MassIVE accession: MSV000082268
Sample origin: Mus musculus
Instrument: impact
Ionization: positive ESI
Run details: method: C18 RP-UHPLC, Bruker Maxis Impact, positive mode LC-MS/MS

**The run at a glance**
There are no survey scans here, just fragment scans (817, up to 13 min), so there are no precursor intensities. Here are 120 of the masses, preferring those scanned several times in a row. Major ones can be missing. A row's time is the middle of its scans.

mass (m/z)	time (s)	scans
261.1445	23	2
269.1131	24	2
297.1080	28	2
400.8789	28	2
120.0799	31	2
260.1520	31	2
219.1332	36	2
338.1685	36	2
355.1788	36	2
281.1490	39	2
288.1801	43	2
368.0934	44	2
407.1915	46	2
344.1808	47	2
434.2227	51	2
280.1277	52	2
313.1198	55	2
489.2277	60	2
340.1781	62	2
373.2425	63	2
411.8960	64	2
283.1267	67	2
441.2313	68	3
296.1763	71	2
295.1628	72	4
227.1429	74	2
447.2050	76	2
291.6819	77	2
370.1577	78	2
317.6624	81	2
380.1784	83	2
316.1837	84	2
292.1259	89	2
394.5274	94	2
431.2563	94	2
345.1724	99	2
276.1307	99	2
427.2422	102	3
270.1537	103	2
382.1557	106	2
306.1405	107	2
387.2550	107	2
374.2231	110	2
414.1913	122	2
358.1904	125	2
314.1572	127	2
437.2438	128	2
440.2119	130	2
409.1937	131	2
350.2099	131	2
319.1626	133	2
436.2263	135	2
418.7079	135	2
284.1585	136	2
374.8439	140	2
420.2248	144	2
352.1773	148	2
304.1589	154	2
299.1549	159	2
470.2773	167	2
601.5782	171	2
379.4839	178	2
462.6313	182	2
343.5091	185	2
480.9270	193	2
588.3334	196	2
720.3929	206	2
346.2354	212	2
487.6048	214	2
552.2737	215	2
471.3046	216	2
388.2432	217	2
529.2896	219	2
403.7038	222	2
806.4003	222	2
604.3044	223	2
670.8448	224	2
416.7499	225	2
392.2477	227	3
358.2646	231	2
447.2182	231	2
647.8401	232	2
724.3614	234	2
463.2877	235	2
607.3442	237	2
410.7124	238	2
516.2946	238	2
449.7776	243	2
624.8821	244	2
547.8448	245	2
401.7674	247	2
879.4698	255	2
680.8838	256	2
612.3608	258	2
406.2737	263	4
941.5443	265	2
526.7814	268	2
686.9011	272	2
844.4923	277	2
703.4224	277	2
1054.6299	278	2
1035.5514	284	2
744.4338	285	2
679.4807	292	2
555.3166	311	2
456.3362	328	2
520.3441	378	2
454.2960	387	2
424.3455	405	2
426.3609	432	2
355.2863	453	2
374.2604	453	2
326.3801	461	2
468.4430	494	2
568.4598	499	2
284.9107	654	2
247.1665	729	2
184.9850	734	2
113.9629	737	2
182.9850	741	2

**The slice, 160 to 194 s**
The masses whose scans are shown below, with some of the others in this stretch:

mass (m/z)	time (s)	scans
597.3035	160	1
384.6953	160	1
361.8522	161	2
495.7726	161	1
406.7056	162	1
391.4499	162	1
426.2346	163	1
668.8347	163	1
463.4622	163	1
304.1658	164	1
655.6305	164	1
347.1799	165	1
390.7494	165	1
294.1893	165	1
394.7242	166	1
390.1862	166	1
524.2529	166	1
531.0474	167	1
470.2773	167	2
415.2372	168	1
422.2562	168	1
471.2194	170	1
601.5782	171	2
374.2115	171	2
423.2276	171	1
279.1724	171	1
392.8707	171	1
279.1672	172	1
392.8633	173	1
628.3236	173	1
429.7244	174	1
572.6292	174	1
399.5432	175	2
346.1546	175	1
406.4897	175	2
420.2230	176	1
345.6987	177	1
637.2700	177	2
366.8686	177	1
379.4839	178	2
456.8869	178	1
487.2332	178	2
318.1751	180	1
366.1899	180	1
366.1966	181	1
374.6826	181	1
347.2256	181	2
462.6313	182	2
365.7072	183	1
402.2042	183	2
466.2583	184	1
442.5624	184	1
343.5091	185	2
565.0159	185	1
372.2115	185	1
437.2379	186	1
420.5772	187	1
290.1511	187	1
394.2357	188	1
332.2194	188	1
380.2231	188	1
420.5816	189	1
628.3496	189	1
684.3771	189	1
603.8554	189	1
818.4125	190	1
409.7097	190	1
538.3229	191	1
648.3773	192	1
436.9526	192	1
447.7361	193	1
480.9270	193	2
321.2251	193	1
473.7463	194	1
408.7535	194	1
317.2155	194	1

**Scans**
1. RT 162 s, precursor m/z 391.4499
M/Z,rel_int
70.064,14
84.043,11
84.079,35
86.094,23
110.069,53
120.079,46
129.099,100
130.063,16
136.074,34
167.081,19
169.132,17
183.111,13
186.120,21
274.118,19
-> No confident formula. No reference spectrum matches.

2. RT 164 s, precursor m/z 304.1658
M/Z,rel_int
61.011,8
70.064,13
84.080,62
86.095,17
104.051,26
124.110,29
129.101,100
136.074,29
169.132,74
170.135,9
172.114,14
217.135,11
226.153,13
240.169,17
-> Tentative composition C16H22N3O3+. This scan alone may not settle the call.

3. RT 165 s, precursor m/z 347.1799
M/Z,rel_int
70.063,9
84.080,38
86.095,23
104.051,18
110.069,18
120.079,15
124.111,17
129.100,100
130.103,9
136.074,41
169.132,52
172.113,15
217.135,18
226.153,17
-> Small ions: 172.113 C12H14N+. No confident formula. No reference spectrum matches.

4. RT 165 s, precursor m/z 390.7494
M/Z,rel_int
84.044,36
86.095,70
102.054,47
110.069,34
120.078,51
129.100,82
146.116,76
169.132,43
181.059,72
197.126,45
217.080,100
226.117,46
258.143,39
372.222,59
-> No confident formula. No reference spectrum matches.

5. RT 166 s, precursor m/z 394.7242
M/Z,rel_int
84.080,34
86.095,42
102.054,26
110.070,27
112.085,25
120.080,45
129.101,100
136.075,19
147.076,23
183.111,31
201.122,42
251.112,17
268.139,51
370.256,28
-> Small ions: 147.076 C5H11N2O3+, 102.054 C4H8NO2+, 84.080 C5H10N+. No confident formula. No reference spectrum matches.

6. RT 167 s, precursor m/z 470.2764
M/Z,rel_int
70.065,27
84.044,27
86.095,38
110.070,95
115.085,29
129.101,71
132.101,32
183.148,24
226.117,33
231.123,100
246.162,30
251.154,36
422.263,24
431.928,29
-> Small ions: 70.065 C4H8N+. No confident formula. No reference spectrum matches.

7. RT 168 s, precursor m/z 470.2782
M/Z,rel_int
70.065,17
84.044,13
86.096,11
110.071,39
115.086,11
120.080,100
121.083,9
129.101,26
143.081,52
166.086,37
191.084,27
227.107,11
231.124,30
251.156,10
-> Small ions: 86.096 C5H12N+, 84.044 C4H6NO+, 70.065 C4H8N+. No confident formula. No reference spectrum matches.

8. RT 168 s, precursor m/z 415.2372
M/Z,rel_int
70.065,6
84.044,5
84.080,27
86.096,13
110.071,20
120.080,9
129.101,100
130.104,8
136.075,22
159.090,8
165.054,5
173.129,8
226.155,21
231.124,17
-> Small ions: 86.096 C5H12N+, 84.080 C5H10N+, 70.065 C4H8N+. No confident formula. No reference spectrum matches.

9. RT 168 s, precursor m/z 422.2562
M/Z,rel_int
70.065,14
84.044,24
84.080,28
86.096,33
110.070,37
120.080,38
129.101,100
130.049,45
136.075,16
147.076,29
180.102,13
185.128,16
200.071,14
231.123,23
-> Small ions: 147.076 C5H11N2O3+, 86.096 C5H12N+, 84.080 C5H10N+, 84.044 C4H6NO+, 70.065 C4H8N+. No confident formula. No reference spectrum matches.

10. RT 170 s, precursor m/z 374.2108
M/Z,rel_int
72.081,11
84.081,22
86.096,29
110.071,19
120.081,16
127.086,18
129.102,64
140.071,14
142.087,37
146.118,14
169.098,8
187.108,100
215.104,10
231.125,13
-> Small ions: 86.096 C5H12N+, 84.081 C5H10N+, 72.081 C4H10N+. Candidate ion formulas, none certain: C20H28N3O4+ 0.38. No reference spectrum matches.

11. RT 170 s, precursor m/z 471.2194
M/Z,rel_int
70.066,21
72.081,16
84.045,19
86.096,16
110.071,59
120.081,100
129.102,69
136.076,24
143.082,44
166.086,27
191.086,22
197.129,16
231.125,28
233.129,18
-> Small ions: 143.082 C6H11N2O2+, 86.096 C5H12N+, 84.045 C4H6NO+, 72.081 C4H10N+, 70.066 C4H8N+. No confident formula. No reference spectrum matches.

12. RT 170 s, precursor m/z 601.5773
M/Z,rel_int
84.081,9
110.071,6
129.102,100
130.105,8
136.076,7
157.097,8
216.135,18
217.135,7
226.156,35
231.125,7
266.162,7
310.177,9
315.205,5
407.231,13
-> Small ions: 110.071 C5H8N3+, 84.081 C5H10N+. No confident formula. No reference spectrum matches.

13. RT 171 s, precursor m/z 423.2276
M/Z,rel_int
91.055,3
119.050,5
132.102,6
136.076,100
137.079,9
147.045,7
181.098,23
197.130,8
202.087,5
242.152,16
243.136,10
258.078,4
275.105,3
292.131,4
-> Tentatively Tyr-Gln-Leu, CC(C)CC(NC(=O)C(CCC(N)=O)NC(=O)C(N)Cc1ccc(O)cc1)C(=O)O or a related isomer (C20H30N4O6, [M+H]+). Estimated probability 0.52. Class: Carboxylic acids and derivatives.
Possible structures for C20H30N4O6 [M+H]+ (probability): Tyr-Gln-Leu, CC(C)CC(NC(=O)C(CCC(N)=O)NC(=O)C(N)Cc1ccc(O)cc1)C(=O)O, p=0.34; Tyr-Gln-Ile, CCC(C)C(NC(=O)C(CCC(N)=O)NC(=O)C(N)Cc1ccc(O)cc1)C(=O)O, p=0.11; not listed, p=0.55
Peak assignments: 202.087: C12H12NO2+; 197.130: C10H17N2O2+; 181.098: C9H13N2O2+; 147.045: C9H7O2+; 136.076: C8H10NO+; 132.102: C6H14NO2+; 119.050: C8H7O+

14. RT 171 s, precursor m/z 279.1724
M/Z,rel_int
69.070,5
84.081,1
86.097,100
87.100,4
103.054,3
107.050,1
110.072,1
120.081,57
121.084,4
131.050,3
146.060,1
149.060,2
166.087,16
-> C15H22N2O3, seen as [M+H]+. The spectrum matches H-Leu-Phe-OH, CC(C)CC(N)C(=O)NC(Cc1ccccc1)C(=O)O (MSI level 2). Regioisomers cannot be ruled out by MS2.
Peak assignments: 166.087: C9H12NO2+ loss of C6H11NO; 86.097: C5H12N+ loss of C10H11NO3; 69.070: C5H9+

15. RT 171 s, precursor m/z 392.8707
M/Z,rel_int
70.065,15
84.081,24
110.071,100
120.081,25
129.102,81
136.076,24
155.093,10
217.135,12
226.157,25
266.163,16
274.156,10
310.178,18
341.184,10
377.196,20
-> Small ions: 84.081 C5H10N+, 70.065 C4H8N+. No confident formula. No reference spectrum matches.

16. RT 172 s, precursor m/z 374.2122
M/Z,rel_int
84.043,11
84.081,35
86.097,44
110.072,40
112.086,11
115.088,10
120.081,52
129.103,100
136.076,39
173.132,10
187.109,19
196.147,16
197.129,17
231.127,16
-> Tentative composition C20H28N3O4+. This ion alone may not settle the call. Estimated probability 0.68.
Peak assignments: 231.127: C14H17NO2+•; 197.129: C10H17N2O2+ loss of C10H11NO2; 187.109: C8H15N2O3+ loss of C12H13NO; 173.132: C13H17+; 136.076: C8H10NO+; 115.088: C5H11N2O+; 112.086: C5H10N3+; 110.072: C5H8N3+; 86.097: C5H12N+; 84.081: C5H10N+

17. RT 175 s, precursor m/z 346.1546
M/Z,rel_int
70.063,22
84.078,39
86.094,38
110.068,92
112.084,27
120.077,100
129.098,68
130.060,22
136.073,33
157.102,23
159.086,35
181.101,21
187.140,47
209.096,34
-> Small ions: 157.102 C12H13+. No confident formula. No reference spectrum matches.

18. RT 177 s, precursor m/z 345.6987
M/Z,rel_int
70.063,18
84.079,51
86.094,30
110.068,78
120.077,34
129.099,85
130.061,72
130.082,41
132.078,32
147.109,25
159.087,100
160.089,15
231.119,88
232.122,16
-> No confident formula. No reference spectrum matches.

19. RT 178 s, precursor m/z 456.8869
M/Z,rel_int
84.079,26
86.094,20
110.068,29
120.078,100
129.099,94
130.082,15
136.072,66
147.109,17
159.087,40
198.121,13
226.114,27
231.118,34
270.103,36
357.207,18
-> No confident formula. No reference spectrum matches.

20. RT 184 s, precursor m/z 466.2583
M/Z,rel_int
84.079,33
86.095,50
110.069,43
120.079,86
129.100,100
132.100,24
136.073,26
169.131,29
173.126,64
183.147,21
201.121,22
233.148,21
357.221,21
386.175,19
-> No confident formula. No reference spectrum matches.

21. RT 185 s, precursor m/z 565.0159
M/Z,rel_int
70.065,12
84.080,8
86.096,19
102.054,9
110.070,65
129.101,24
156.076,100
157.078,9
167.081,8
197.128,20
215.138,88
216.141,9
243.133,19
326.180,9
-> Small ions: 86.096 C5H12N+, 70.065 C4H8N+. No confident formula. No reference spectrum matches.

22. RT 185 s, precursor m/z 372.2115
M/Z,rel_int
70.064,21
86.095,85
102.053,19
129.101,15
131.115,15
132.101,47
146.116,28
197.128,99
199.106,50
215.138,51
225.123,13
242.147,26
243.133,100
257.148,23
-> Small ions: 70.064 C4H8N+. No confident formula. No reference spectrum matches.

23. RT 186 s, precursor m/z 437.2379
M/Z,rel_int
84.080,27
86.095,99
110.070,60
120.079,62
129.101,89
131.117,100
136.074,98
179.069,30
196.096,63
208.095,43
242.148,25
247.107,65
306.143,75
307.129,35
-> Small ions: 84.080 C5H10N+. No confident formula. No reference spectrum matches.

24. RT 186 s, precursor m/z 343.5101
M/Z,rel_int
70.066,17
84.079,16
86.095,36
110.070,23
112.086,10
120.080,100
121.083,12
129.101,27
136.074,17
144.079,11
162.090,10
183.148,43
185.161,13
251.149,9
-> Small ions: 70.066 C4H8N+. No confident formula. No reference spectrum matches.

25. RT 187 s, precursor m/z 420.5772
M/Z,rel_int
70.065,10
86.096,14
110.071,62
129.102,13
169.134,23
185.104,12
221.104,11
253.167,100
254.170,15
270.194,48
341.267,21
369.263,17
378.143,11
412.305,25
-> Small ions: 110.071 C5H8N3+, 86.096 C5H12N+, 70.065 C4H8N+. No confident formula. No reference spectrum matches.

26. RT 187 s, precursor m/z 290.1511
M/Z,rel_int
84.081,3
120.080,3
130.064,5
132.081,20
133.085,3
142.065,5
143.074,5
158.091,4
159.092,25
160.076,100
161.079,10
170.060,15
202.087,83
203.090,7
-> [M+H]+ of C15H19N3O3; probably COC(=O)C(Cc1c[nH]c2ccccc12)NC(=O)C(C)N or a near isomer. Estimated probability 0.76. Class: Carboxylic acids and derivatives.
Peak assignments: 202.087: C12H12NO2+ loss of C3H8N2O; 170.060: C11H8NO+ loss of C4H12N2O2; 160.076: C10H10NO+ loss of C5H10N2O2; 159.092: C10H11N2+ loss of C5H9NO3; 142.065: C10H8N+ loss of C5H12N2O3; 132.081: C9H10N+ loss of C6H10N2O3; 130.064: C9H8N+ loss of C6H12N2O3

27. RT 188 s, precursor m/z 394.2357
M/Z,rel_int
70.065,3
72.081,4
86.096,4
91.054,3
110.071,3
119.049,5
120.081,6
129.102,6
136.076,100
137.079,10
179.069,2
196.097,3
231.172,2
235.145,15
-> C20H32N3O5+; most likely C20H31N3O5 as [M+H]+. No structure assigned. Estimated probability 0.97.
Possible structures for C20H31N3O5 [M+H]+ (probability): Tyr-Val-Ile, CCC(C)C(NC(=O)C(NC(=O)C(N)Cc1ccc(O)cc1)C(C)C)C(=O)O, p=0.08; Tyr-Val-Leu, CC(C)CC(NC(=O)C(NC(=O)C(N)Cc1ccc(O)cc1)C(C)C)C(=O)O, p=0.07; not listed, p=0.85
Peak assignments: 235.145: C13H19N2O2+ loss of C7H13NO3; 136.076: C8H10NO+; 119.049: C8H7O+

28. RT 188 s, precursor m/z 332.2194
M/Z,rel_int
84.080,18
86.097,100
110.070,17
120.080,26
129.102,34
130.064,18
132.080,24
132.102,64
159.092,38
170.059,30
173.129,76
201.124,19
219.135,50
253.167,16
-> C15H30N3O5+; most likely C15H29N3O5 as [M+H]+. No structure assigned. This scan alone may not settle the call. Estimated probability 0.88.
Possible structures for C15H29N3O5 [M+H]+ (probability): Ile-Ser-Ile, CCC(C)C(N)C(=O)NC(CO)C(=O)NC(C(=O)O)C(C)CC, p=0.09; Leu-Ser-Leu, CC(C)CC(N)C(=O)NC(CO)C(=O)NC(CC(C)C)C(=O)O, p=0.05; Ile-Ser-Leu, CCC(C)C(N)C(=O)NC(CO)C(=O)NC(CC(C)C)C(=O)O, p=0.04; Leu-Ser-Ile, CCC(C)C(NC(=O)C(CO)NC(=O)C(N)CC(C)C)C(=O)O, p=0.03; not listed, p=0.79
Peak assignments: 253.167: C14H23NO3+•; 219.135: C9H19N2O4+ loss of C6H11NO; 201.124: C9H17N2O3+ loss of C6H13NO2; 173.129: C8H17N2O2+ loss of C7H13NO3; 159.092: C10H11N2+; 132.102: C6H14NO2+; 132.080: C9H10N+; 130.064: C9H8N+; 86.097: C5H12N+

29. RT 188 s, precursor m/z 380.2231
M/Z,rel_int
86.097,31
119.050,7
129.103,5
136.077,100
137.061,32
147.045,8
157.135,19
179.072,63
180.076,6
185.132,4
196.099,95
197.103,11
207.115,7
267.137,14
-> Tentative composition C19H30N3O5+. This scan alone may not settle the call. Estimated probability 0.64.
Peak assignments: 196.099: C13H12N2+•; 179.072: C13H9N+•; 147.045: C9H7O2+; 137.061: C8H9O2+; 136.077: C8H10NO+; 119.050: C8H7O+; 86.097: C5H12N+

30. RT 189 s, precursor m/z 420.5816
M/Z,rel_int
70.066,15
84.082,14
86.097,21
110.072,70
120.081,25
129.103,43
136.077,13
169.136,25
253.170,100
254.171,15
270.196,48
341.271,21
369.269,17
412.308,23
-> Small ions: 136.077 C8H10NO+, 86.097 C5H12N+, 84.082 C5H10N+, 70.066 C4H8N+. No confident formula. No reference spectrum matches.

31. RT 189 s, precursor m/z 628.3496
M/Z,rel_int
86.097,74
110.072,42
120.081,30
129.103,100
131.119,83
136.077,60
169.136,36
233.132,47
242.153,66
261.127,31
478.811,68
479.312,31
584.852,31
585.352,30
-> Small ions: 131.119 C6H15N2O+, 86.097 C5H12N+. No confident formula. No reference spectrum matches.

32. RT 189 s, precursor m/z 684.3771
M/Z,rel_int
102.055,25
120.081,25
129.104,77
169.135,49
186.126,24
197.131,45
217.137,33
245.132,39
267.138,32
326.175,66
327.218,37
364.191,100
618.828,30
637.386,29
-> Small ions: 169.135 C9H17N2O+, 102.055 C4H8NO2+. No confident formula. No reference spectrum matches.

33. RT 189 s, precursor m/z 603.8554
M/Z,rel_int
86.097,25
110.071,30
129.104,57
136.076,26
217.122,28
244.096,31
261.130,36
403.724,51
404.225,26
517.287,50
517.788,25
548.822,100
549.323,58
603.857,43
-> Small ions: 86.097 C5H12N+. No confident formula. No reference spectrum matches.

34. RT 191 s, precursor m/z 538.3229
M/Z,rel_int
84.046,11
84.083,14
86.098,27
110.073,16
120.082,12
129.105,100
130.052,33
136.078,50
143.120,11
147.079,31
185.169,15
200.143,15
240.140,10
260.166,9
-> No confident formula. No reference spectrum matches.

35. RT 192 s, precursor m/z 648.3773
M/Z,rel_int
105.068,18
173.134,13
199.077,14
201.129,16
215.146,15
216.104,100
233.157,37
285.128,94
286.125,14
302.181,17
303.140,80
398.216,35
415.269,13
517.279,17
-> Small ions: 173.134 C13H17+. No confident formula. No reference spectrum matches.

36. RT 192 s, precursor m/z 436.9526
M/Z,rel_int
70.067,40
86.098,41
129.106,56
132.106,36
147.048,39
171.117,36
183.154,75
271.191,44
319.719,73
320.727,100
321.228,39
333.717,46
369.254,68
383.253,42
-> Small ions: 171.117 C13H15+. No confident formula. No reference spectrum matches.

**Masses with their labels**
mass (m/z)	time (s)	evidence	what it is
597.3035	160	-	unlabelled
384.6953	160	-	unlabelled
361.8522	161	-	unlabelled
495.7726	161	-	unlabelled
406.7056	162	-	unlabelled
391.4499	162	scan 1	unlabelled
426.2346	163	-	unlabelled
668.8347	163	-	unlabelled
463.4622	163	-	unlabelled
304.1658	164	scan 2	tentatively C16H22N3O3+
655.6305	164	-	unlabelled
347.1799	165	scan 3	unlabelled
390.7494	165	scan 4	unlabelled
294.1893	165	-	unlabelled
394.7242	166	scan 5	unlabelled
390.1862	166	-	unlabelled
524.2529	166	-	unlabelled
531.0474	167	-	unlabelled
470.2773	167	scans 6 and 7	unlabelled
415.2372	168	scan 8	unlabelled
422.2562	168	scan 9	unlabelled
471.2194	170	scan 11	unlabelled
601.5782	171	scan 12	unlabelled
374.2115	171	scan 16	tentatively C20H28N3O4+
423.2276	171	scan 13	tentatively Tyr-Gln-Leu or an isomer, C20H30N4O6 [M+H]+
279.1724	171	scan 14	putatively H-Leu-Phe-OH or an isomer, C15H22N2O3 [M+H]+
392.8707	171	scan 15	unlabelled
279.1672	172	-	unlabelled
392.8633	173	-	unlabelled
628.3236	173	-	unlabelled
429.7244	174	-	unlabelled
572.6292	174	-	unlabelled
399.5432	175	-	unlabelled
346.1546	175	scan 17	unlabelled
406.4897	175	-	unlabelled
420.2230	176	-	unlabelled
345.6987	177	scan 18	unlabelled
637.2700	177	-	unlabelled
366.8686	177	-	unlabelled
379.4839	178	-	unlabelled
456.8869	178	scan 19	unlabelled
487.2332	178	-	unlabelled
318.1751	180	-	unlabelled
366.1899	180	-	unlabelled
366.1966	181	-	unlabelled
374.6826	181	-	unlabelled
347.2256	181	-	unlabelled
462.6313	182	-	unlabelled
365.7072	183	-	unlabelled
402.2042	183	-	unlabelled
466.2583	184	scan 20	unlabelled
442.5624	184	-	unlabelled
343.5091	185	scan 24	unlabelled
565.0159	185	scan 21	unlabelled
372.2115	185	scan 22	unlabelled
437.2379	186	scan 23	unlabelled
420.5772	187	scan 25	unlabelled
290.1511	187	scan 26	likely COC(=O)C(Cc1c[nH]c2ccccc12)NC(=O)C(C)N or an isomer, C15H19N3O3 [M+H]+
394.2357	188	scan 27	probably C20H31N3O5 [M+H]+
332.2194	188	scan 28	probably C15H29N3O5 [M+H]+
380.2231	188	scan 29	tentatively C19H30N3O5+
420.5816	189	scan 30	unlabelled
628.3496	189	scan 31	unlabelled
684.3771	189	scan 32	unlabelled
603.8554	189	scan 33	unlabelled
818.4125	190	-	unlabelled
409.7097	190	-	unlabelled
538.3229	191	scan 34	unlabelled
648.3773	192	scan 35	unlabelled
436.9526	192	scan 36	unlabelled
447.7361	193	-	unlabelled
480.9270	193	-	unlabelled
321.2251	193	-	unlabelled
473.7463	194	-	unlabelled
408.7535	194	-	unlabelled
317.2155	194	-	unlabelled